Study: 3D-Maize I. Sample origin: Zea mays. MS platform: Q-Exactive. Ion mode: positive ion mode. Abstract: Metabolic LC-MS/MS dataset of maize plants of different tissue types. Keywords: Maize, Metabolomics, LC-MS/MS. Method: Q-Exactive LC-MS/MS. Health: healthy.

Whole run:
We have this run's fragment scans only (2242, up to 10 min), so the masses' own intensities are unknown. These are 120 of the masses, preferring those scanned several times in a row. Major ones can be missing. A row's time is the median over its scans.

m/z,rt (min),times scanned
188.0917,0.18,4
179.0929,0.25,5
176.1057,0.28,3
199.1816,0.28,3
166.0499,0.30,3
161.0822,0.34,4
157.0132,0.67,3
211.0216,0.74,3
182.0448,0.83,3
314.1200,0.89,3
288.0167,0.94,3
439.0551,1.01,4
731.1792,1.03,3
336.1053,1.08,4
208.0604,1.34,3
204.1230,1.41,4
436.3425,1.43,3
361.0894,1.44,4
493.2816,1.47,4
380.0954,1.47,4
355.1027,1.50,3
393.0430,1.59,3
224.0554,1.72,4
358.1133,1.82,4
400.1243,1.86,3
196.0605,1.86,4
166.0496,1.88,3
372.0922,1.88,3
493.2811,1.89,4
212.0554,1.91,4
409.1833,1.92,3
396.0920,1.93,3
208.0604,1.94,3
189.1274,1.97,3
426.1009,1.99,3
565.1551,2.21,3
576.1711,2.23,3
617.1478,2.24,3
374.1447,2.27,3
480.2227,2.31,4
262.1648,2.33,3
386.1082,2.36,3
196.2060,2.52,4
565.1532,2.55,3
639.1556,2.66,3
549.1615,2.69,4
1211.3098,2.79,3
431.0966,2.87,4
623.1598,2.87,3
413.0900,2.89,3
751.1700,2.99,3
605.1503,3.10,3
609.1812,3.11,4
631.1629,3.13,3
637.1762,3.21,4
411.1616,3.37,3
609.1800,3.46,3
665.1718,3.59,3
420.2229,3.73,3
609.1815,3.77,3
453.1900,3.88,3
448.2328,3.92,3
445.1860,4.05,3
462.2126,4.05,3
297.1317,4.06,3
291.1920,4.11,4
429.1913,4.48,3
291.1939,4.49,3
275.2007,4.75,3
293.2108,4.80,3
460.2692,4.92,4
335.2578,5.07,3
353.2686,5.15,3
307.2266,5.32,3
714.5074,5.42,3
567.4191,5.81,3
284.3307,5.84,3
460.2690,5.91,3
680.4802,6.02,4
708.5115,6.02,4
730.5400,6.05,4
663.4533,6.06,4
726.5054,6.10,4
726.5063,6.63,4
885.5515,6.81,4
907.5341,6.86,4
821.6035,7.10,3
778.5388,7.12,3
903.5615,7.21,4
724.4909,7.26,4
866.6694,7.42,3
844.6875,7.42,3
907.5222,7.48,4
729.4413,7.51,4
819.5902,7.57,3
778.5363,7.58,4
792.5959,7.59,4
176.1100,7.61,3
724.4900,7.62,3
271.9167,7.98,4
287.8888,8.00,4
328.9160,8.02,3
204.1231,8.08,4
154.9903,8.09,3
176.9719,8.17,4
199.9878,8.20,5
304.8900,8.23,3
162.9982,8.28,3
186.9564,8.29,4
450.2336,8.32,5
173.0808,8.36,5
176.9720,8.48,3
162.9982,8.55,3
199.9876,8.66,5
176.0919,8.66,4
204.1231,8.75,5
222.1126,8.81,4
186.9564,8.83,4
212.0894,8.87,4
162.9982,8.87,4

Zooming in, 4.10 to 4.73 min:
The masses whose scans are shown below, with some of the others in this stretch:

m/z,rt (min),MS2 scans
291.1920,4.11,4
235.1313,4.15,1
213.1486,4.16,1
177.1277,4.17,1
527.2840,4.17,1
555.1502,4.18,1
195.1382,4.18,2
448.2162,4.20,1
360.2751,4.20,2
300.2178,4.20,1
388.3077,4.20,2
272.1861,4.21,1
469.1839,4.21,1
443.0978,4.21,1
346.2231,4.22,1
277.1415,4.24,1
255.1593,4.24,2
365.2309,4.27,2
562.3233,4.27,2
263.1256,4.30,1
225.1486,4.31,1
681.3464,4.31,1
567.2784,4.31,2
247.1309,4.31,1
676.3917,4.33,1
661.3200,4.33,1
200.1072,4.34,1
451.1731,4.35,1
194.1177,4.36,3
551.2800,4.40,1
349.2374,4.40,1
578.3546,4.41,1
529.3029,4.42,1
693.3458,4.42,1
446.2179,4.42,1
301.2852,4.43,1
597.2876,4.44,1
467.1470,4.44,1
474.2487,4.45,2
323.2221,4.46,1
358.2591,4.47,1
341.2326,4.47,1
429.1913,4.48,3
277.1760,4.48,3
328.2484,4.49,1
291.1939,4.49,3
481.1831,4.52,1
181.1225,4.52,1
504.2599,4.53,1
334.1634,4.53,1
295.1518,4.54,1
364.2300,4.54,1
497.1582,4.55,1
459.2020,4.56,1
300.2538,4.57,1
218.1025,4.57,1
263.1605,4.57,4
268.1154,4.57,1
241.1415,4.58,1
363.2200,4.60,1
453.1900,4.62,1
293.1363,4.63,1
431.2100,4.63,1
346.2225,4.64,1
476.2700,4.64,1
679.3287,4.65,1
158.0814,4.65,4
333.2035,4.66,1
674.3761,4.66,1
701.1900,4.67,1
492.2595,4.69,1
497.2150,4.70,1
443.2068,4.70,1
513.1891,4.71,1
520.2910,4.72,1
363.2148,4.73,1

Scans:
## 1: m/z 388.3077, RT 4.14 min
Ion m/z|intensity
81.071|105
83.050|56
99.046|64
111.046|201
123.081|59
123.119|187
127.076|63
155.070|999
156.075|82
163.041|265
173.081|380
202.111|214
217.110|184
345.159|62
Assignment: Best ion formula, uncertain: C21H42NO5+. This scan alone may not settle the call.
Annotated peaks: 81.071: C6H9+ | 123.081: C8H11O+ | 127.076: C7H11O2+ | 155.070: C8H11O3+ | 173.081: C8H13O4+

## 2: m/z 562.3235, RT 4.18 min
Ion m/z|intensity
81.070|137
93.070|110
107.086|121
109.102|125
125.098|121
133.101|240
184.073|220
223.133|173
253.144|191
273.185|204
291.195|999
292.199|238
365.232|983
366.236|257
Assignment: Best ion formula, uncertain: C27H48NO11+.
Annotated peaks: 81.070: C6H9+ | 93.070: C7H9+ | 107.086: C8H11+ | 109.102: C8H13+ | 133.101: C10H13+ | 223.133: C13H19O3+ | 253.144: C14H21O4+ | 273.185: C18H25O2+ | 291.195: C18H27O3+ | 365.232: C21H33O5+

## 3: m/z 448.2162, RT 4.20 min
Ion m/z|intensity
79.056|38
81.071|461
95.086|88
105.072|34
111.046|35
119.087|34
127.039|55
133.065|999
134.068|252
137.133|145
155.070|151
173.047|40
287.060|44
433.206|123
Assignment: Likely formula C20H30O10 ([M+NH4]+, ion C20H34NO10+).
Annotated peaks: 81.071: C6H9+ | 95.086: C7H11+ | 127.039: C6H7O3+ | 133.065: C9H9O+ | 137.133: C10H17+ | 155.070: C8H11O3+

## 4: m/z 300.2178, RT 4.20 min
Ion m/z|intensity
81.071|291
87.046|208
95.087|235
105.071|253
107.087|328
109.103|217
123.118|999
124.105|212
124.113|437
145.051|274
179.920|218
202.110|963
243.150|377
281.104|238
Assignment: Best ion formula, uncertain: C16H30NO4+. This scan alone may not settle the call. Much of the strong signal is not assigned to this ion.

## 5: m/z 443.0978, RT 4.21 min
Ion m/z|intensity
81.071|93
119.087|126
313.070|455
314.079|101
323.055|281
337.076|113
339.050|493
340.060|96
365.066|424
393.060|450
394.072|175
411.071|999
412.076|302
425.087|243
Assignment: Likely formula C22H18O10 ([M+H]+, ion C22H19O10+).
Annotated peaks: 313.070: C17H13O6+ | 314.079: C17H14O6+• | 323.055: C18H11O6+ | 339.050: C18H11O7+ | 365.066: C20H13O7+ (loss of C2H6O3) | 393.060: C21H13O8+ | 411.071: C21H15O9+ (loss of CH4O) | 425.087: C22H17O9+ (loss of H2O)

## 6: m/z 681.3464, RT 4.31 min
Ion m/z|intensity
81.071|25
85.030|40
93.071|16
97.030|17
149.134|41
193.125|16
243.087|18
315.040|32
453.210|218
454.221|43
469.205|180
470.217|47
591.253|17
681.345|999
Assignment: A weak lead: MGDG 24:4;O3, C33H54O13, [M+Na]+. This ion alone may not settle the call.
Annotated peaks: 81.071: C6H9+ | 243.087: C11H15O6+ | 453.210: C21H34NaO9+ | 454.221: C23H34O9+• | 469.205: C21H34NaO10+ | 470.217: C23H34O10+• | 681.345: C33H54NaO13+ precursor

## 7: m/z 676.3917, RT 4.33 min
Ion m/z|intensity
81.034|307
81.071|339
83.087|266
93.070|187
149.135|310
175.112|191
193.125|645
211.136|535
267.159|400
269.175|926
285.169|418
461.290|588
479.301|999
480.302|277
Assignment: Appears at about the same time as scan 6, and together they fit one molecule, C33H54O13, as [M+Na]+ there and [M+NH4]+ here. So this ion is probably C33H58NO13+.
Annotated peaks: 81.034: C5H5O+ | 81.071: C6H9+ | 93.070: C7H9+ | 175.112: C12H15O+ | 211.136: C15H17N+• | 267.159: C15H23O4+ | 269.175: C15H25O4+ | 285.169: C15H25O5+ | 479.301: C27H43O7+

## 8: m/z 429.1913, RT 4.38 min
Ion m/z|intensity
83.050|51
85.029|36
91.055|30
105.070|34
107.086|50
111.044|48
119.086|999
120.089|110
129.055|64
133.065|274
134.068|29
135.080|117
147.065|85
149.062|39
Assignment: Ion formula C24H29O7+; adduct and structure open.
Annotated peaks: 83.050: C5H7O+ | 107.086: C8H11+ | 111.044: C6H7O2+ | 119.086: C9H11+ | 129.055: C6H9O3+ | 133.065: C9H9O+ | 135.080: C9H11O+ | 147.065: C6H11O4+

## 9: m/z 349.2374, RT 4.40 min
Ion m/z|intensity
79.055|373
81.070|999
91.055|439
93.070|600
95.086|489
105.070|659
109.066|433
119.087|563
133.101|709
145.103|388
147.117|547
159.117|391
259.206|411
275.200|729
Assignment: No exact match. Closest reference: FA 18:2;O3 ([M+H-2H2O]+ 293.2111), shifted by +56.0262 (+C3H4O). Ion formula C21H33O4+. The link is tentative.
Annotated peaks: 79.055: C6H7+ | 81.070: C6H9+ | 91.055: C7H7+ | 93.070: C7H9+ | 95.086: C7H11+ | 105.070: C8H9+ | 133.101: C10H13+ | 147.117: C11H15+ | 159.117: C12H15+ | 275.200: C18H27O2+ (loss of C3H6O2)

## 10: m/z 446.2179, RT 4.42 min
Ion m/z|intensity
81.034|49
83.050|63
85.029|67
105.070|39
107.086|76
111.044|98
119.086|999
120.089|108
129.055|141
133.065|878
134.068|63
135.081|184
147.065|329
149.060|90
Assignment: Best ion formula, uncertain: C24H32NO7+. This ion alone may not settle the call.
Annotated peaks: 81.034: C5H5O+ | 83.050: C5H7O+ | 85.029: C4H5O2+ | 107.086: C8H11+ | 111.044: C6H7O2+ | 119.086: C9H11+ | 129.055: C6H9O3+ | 133.065: C9H9O+ | 135.081: C9H11O+ | 147.065: C6H11O4+ | 149.060: C9H9O2+

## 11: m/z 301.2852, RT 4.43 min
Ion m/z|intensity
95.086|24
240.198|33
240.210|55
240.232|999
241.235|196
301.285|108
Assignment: [M+H]+ of C17H36N2O2; probably lauramidopropyl dimethylamine oxide, CCCCCCCCCCCC(=O)NCCC[N+](C)(C)[O-] or a near isomer. Likely class: Fatty Acyls.
Annotated peaks: 240.232: C15H30NO+ (loss of C2H7NO) | 301.285: C17H37N2O2+ precursor

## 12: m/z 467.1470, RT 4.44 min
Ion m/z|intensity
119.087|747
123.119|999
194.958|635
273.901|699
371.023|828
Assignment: Best ion formula, uncertain: C24H28KO7+. This ion alone may not settle the call.

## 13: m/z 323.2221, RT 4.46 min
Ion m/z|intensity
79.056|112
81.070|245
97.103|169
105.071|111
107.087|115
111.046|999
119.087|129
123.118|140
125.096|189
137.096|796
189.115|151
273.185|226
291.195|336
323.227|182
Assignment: Ion formula C19H31O4+; adduct and structure open. This ion alone may not settle the call.

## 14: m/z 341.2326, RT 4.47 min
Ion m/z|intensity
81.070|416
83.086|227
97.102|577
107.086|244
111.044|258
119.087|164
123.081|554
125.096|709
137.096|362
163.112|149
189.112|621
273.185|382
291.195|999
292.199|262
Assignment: A weak lead: FA 18:3;O3 methyl ester, C19H32O5, [M+H]+.
Annotated peaks: 81.070: C6H9+ | 83.086: C6H11+ | 97.102: C7H13+ | 107.086: C8H11+ | 111.044: C6H7O2+ | 123.081: C8H11O+ | 125.096: C8H13O+ | 137.096: C9H13O+ | 163.112: C11H15O+ | 189.112: C9H17O4+ | 273.185: C18H25O2+ | 291.195: C18H27O3+

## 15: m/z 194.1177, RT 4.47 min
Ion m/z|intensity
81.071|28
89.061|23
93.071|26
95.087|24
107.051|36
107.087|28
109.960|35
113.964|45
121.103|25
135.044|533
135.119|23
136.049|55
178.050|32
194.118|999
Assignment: Ion formula C11H16NO2+; adduct and structure open. This scan alone may not settle the call.
Annotated peaks: 135.044: C8H7O2+ (loss of C3H9N) | 194.118: C11H16NO2+ precursor

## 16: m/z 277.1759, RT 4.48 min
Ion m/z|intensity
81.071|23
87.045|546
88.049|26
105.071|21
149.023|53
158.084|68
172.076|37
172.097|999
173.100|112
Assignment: Best ion formula, uncertain: C12H25N2O5+.
Annotated peaks: 87.045: C4H7O2+ | 149.023: C8H5O3+ | 172.097: C8H14NO3+

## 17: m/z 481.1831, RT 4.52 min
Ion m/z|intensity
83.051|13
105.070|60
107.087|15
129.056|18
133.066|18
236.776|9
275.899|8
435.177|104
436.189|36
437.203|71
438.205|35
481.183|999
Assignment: Ion formula C25H30NaO8+; adduct and structure open. This ion alone may not settle the call.
Annotated peaks: 105.070: C8H9+ | 129.056: C6H9O3+ | 435.177: C24H28NaO6+ (loss of CH2O2) | 436.189: C24H29NaO6+• | 481.183: C25H30NaO8+ precursor

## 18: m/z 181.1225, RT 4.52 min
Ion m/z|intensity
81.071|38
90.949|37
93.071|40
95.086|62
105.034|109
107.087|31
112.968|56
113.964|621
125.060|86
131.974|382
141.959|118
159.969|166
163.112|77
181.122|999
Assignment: Ion formula C11H17O2+; adduct and structure open. This scan alone may not settle the call. Much of the strong signal is not assigned to this ion.

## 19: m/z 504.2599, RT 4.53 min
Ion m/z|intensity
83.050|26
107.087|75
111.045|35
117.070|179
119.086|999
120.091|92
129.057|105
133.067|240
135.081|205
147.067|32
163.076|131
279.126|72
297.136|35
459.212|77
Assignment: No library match. Formula: undetermined. By mass alone: 119.086 C9H11+, 117.070 C9H9+.

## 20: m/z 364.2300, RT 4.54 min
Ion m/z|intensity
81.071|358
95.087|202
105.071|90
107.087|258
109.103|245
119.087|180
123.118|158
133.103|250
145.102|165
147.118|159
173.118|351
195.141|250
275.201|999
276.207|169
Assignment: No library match. Formula: undetermined.

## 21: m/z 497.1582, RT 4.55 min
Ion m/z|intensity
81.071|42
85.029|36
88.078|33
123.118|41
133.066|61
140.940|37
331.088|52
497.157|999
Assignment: Best ion formula, uncertain: C25H30KO8+. This ion alone may not settle the call.

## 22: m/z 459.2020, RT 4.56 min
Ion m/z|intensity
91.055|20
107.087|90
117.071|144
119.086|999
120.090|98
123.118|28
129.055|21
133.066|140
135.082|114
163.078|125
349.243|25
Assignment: Ion formula C25H31O8+; adduct and structure open.
Annotated peaks: 119.086: C9H11+

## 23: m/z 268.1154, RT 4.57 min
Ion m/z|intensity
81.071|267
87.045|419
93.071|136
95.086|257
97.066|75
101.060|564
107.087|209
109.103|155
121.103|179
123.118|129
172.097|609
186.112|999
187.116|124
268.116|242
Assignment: Best ion formula, uncertain: C11H19NNaO5+. This ion alone may not settle the call.
Annotated peaks: 87.045: C4H7O2+ | 95.086: C7H11+ | 97.066: C6H9O+ | 101.060: C5H9O2+ | 123.118: C9H15+ | 172.097: C8H14NO3+ (loss of C3H5NaO2) | 186.112: C9H16NO3+ (loss of C2H3NaO2) | 268.116: C11H19NNaO5+ precursor

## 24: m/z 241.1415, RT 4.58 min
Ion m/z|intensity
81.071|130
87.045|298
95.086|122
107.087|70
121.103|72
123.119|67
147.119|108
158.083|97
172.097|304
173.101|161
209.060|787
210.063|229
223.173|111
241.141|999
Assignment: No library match. Formula: undetermined.

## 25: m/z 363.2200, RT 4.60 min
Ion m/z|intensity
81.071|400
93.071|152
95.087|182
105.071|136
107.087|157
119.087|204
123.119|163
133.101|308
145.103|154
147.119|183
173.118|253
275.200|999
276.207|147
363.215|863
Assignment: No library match. Formula: undetermined. By mass alone: 173.118 C9H17O3+, 133.101 C10H13+, 81.071 C6H9+.

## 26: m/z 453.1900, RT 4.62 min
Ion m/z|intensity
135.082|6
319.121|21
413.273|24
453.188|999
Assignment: Best ion formula, uncertain: C24H30NaO7+. This scan alone may not settle the call.

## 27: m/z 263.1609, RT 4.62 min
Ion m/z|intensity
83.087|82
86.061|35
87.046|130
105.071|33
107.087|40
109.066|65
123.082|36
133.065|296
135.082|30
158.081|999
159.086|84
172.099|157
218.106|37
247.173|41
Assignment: Best ion formula, uncertain: C11H23N2O5+. This scan alone may not settle the call.
Annotated peaks: 133.065: C9H9O+ | 158.081: C7H12NO3+ | 172.099: C11H12N2+•

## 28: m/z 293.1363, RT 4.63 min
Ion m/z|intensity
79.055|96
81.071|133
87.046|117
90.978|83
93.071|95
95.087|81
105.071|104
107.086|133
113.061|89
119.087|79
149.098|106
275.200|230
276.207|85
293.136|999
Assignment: Ion formula C14H22NaO5+; adduct and structure open. This ion alone may not settle the call.

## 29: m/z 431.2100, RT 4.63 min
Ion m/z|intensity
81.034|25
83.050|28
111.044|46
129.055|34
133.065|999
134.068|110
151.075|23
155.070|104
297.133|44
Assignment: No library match. Ranked ion formulas (unconfirmed): C21H35O7S+, score 0.37.

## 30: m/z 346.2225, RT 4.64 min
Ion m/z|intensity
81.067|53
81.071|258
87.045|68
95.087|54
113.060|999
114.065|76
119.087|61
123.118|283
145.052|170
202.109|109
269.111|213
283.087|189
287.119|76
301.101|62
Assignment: Best ion formula, uncertain: C17H32NO6+. This scan alone may not settle the call.
Annotated peaks: 113.060: C6H9O2+

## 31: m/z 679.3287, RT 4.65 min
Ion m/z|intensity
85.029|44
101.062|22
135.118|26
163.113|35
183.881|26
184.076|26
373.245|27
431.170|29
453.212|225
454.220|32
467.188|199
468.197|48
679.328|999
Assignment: Likely formula C33H52O13 ([M+Na]+, ion C33H52NaO13+). This ion alone may not settle the call.
Annotated peaks: 85.029: C4H5O2+ | 135.118: C10H15+ | 163.113: C11H15O+ | 431.170: C21H28NaO8+ | 467.188: C21H32NaO10+ | 468.197: C21H33NaO10+• | 679.328: C33H52NaO13+ precursor

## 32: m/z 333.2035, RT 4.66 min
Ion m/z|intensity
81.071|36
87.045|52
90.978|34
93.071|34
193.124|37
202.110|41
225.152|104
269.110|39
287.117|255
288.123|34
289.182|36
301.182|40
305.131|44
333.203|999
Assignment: Best ion formula, uncertain: C18H30NaO4+. This scan alone may not settle the call.

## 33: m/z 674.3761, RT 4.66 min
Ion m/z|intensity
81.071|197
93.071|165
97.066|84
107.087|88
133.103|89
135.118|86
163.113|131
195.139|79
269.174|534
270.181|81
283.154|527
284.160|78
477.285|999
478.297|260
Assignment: Ion formula C33H56NO13+; adduct and structure open. This scan alone may not settle the call.
Annotated peaks: 93.071: C7H9+ | 97.066: C6H9O+ | 163.113: C11H15O+ | 195.139: C12H19O2+ | 269.174: C15H25O4+ | 283.154: C15H23O5+ | 477.285: C27H41O7+ | 478.297: C30H40NO4+

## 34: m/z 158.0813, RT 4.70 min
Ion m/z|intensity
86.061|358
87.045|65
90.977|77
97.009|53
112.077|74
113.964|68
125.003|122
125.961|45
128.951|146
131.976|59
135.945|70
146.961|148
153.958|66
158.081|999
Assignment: Ion formula C7H12NO3+; adduct and structure open. This ion alone may not settle the call.

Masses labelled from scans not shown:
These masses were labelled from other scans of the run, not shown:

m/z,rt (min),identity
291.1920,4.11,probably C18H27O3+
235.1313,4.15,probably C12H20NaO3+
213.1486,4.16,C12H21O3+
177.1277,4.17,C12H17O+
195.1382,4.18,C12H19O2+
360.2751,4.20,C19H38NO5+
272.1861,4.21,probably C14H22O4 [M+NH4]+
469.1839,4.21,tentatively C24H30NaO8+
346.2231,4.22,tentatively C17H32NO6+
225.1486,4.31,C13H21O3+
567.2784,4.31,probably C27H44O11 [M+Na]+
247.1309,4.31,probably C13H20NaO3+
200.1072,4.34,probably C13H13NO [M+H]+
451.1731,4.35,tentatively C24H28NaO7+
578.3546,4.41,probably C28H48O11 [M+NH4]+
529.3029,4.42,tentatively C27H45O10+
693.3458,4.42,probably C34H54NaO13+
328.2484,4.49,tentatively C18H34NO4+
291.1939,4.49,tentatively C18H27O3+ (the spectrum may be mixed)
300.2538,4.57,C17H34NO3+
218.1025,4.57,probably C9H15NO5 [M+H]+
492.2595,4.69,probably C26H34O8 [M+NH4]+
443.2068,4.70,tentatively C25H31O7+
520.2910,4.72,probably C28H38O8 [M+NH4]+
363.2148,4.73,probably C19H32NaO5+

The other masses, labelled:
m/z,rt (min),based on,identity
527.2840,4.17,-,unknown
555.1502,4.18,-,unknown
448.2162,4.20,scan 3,probably C20H30O10 [M+NH4]+
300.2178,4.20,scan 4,tentatively C16H30NO4+ (the spectrum may be mixed)
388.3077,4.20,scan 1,tentatively C21H42NO5+
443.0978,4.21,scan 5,probably C22H18O10 [M+H]+
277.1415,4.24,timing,probably [M+Na]+ of the molecule that gives 272.1861 (C14H22O4)
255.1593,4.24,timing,probably [M+H]+ of the molecule that gives 272.1861 (C14H22O4)
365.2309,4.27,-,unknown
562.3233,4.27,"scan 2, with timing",probably [M+NH4]+ of the molecule that gives 567.2784 (C27H44O11)
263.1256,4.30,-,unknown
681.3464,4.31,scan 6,"tentatively MGDG 24:4;O3, C33H54O13 [M+Na]+"
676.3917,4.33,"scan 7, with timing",probably [M+NH4]+ of the molecule that gives 681.3464 (tentatively MGDG 24:4;O3)
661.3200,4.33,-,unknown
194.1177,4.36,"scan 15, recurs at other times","probably C11H16NO2+ (perhaps background, or a peak's tail)"
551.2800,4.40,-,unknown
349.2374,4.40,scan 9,C21H33O4+
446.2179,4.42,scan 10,tentatively C24H32NO7+
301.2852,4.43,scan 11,"likely lauramidopropyl dimethylamine oxide or an isomer, C17H36N2O2 [M+H]+, usually a lab contaminant"
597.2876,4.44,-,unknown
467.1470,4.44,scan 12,tentatively C24H28KO7+
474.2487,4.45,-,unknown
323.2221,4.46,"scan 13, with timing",probably [M+H-H2O]+ of the molecule that gives 341.2326 (tentatively FA 18:3;O3 methyl ester)
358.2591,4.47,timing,probably [M+NH4]+ of the molecule that gives 341.2326 (tentatively FA 18:3;O3 methyl ester)
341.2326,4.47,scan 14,"tentatively FA 18:3;O3 methyl ester, C19H32O5 [M+H]+"
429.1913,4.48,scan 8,C24H29O7+
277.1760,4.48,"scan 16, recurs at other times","tentatively C12H25N2O5+ (perhaps background, or a peak's tail)"
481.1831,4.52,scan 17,probably C25H30NaO8+
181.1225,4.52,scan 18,probably C11H17O2+ (the spectrum may be mixed)
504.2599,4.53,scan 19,unknown
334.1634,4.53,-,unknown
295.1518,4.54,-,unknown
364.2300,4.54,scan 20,unknown
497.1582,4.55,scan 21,tentatively C25H30KO8+
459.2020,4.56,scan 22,C25H31O8+
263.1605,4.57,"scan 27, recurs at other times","tentatively C11H23N2O5+ (perhaps background, or a peak's tail)"
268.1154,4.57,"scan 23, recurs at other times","tentatively C11H19NNaO5+ (perhaps background, or a peak's tail)"
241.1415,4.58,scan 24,unknown
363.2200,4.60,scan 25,unknown
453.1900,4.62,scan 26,tentatively C24H30NaO7+
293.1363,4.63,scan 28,probably C14H22NaO5+
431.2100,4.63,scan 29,unknown
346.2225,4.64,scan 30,tentatively C17H32NO6+
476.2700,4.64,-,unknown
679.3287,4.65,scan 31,probably C33H52O13 [M+Na]+
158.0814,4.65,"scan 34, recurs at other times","probably C7H12NO3+ (perhaps background, or a peak's tail)"
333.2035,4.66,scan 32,tentatively C18H30NaO4+
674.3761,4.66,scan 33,probably C33H56NO13+
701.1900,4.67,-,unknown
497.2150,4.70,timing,probably [M+Na]+ of the molecule that gives 492.2595 (C26H34O8)
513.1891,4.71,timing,probably [M+K]+ of the molecule that gives 492.2595 (C26H34O8)

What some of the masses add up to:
- At 4.21 min, 3 masses probably come from one molecule, C14H22O4: 272.1861 [M+NH4]+, 255.1593 [M+H]+ and 277.1415 [M+Na]+.
- At 4.31 min, 2 masses probably come from one molecule, tentatively MGDG 24:4;O3 (C33H54O13): 681.3464 [M+Na]+ and 676.3917 [M+NH4]+.
- At 4.31 min, 2 masses probably come from one molecule, C27H44O11: 567.2784 [M+Na]+ and 562.3233 [M+NH4]+.
- At 4.47 min, 3 masses probably come from one molecule, tentatively FA 18:3;O3 methyl ester (C19H32O5): 341.2326 [M+H]+, 358.2591 [M+NH4]+ and 323.2221 [M+H-H2O]+.
- At 4.69 min, 3 masses probably come from one molecule, C26H34O8: 492.2595 [M+NH4]+, 497.2150 [M+Na]+ and 513.1891 [M+K]+.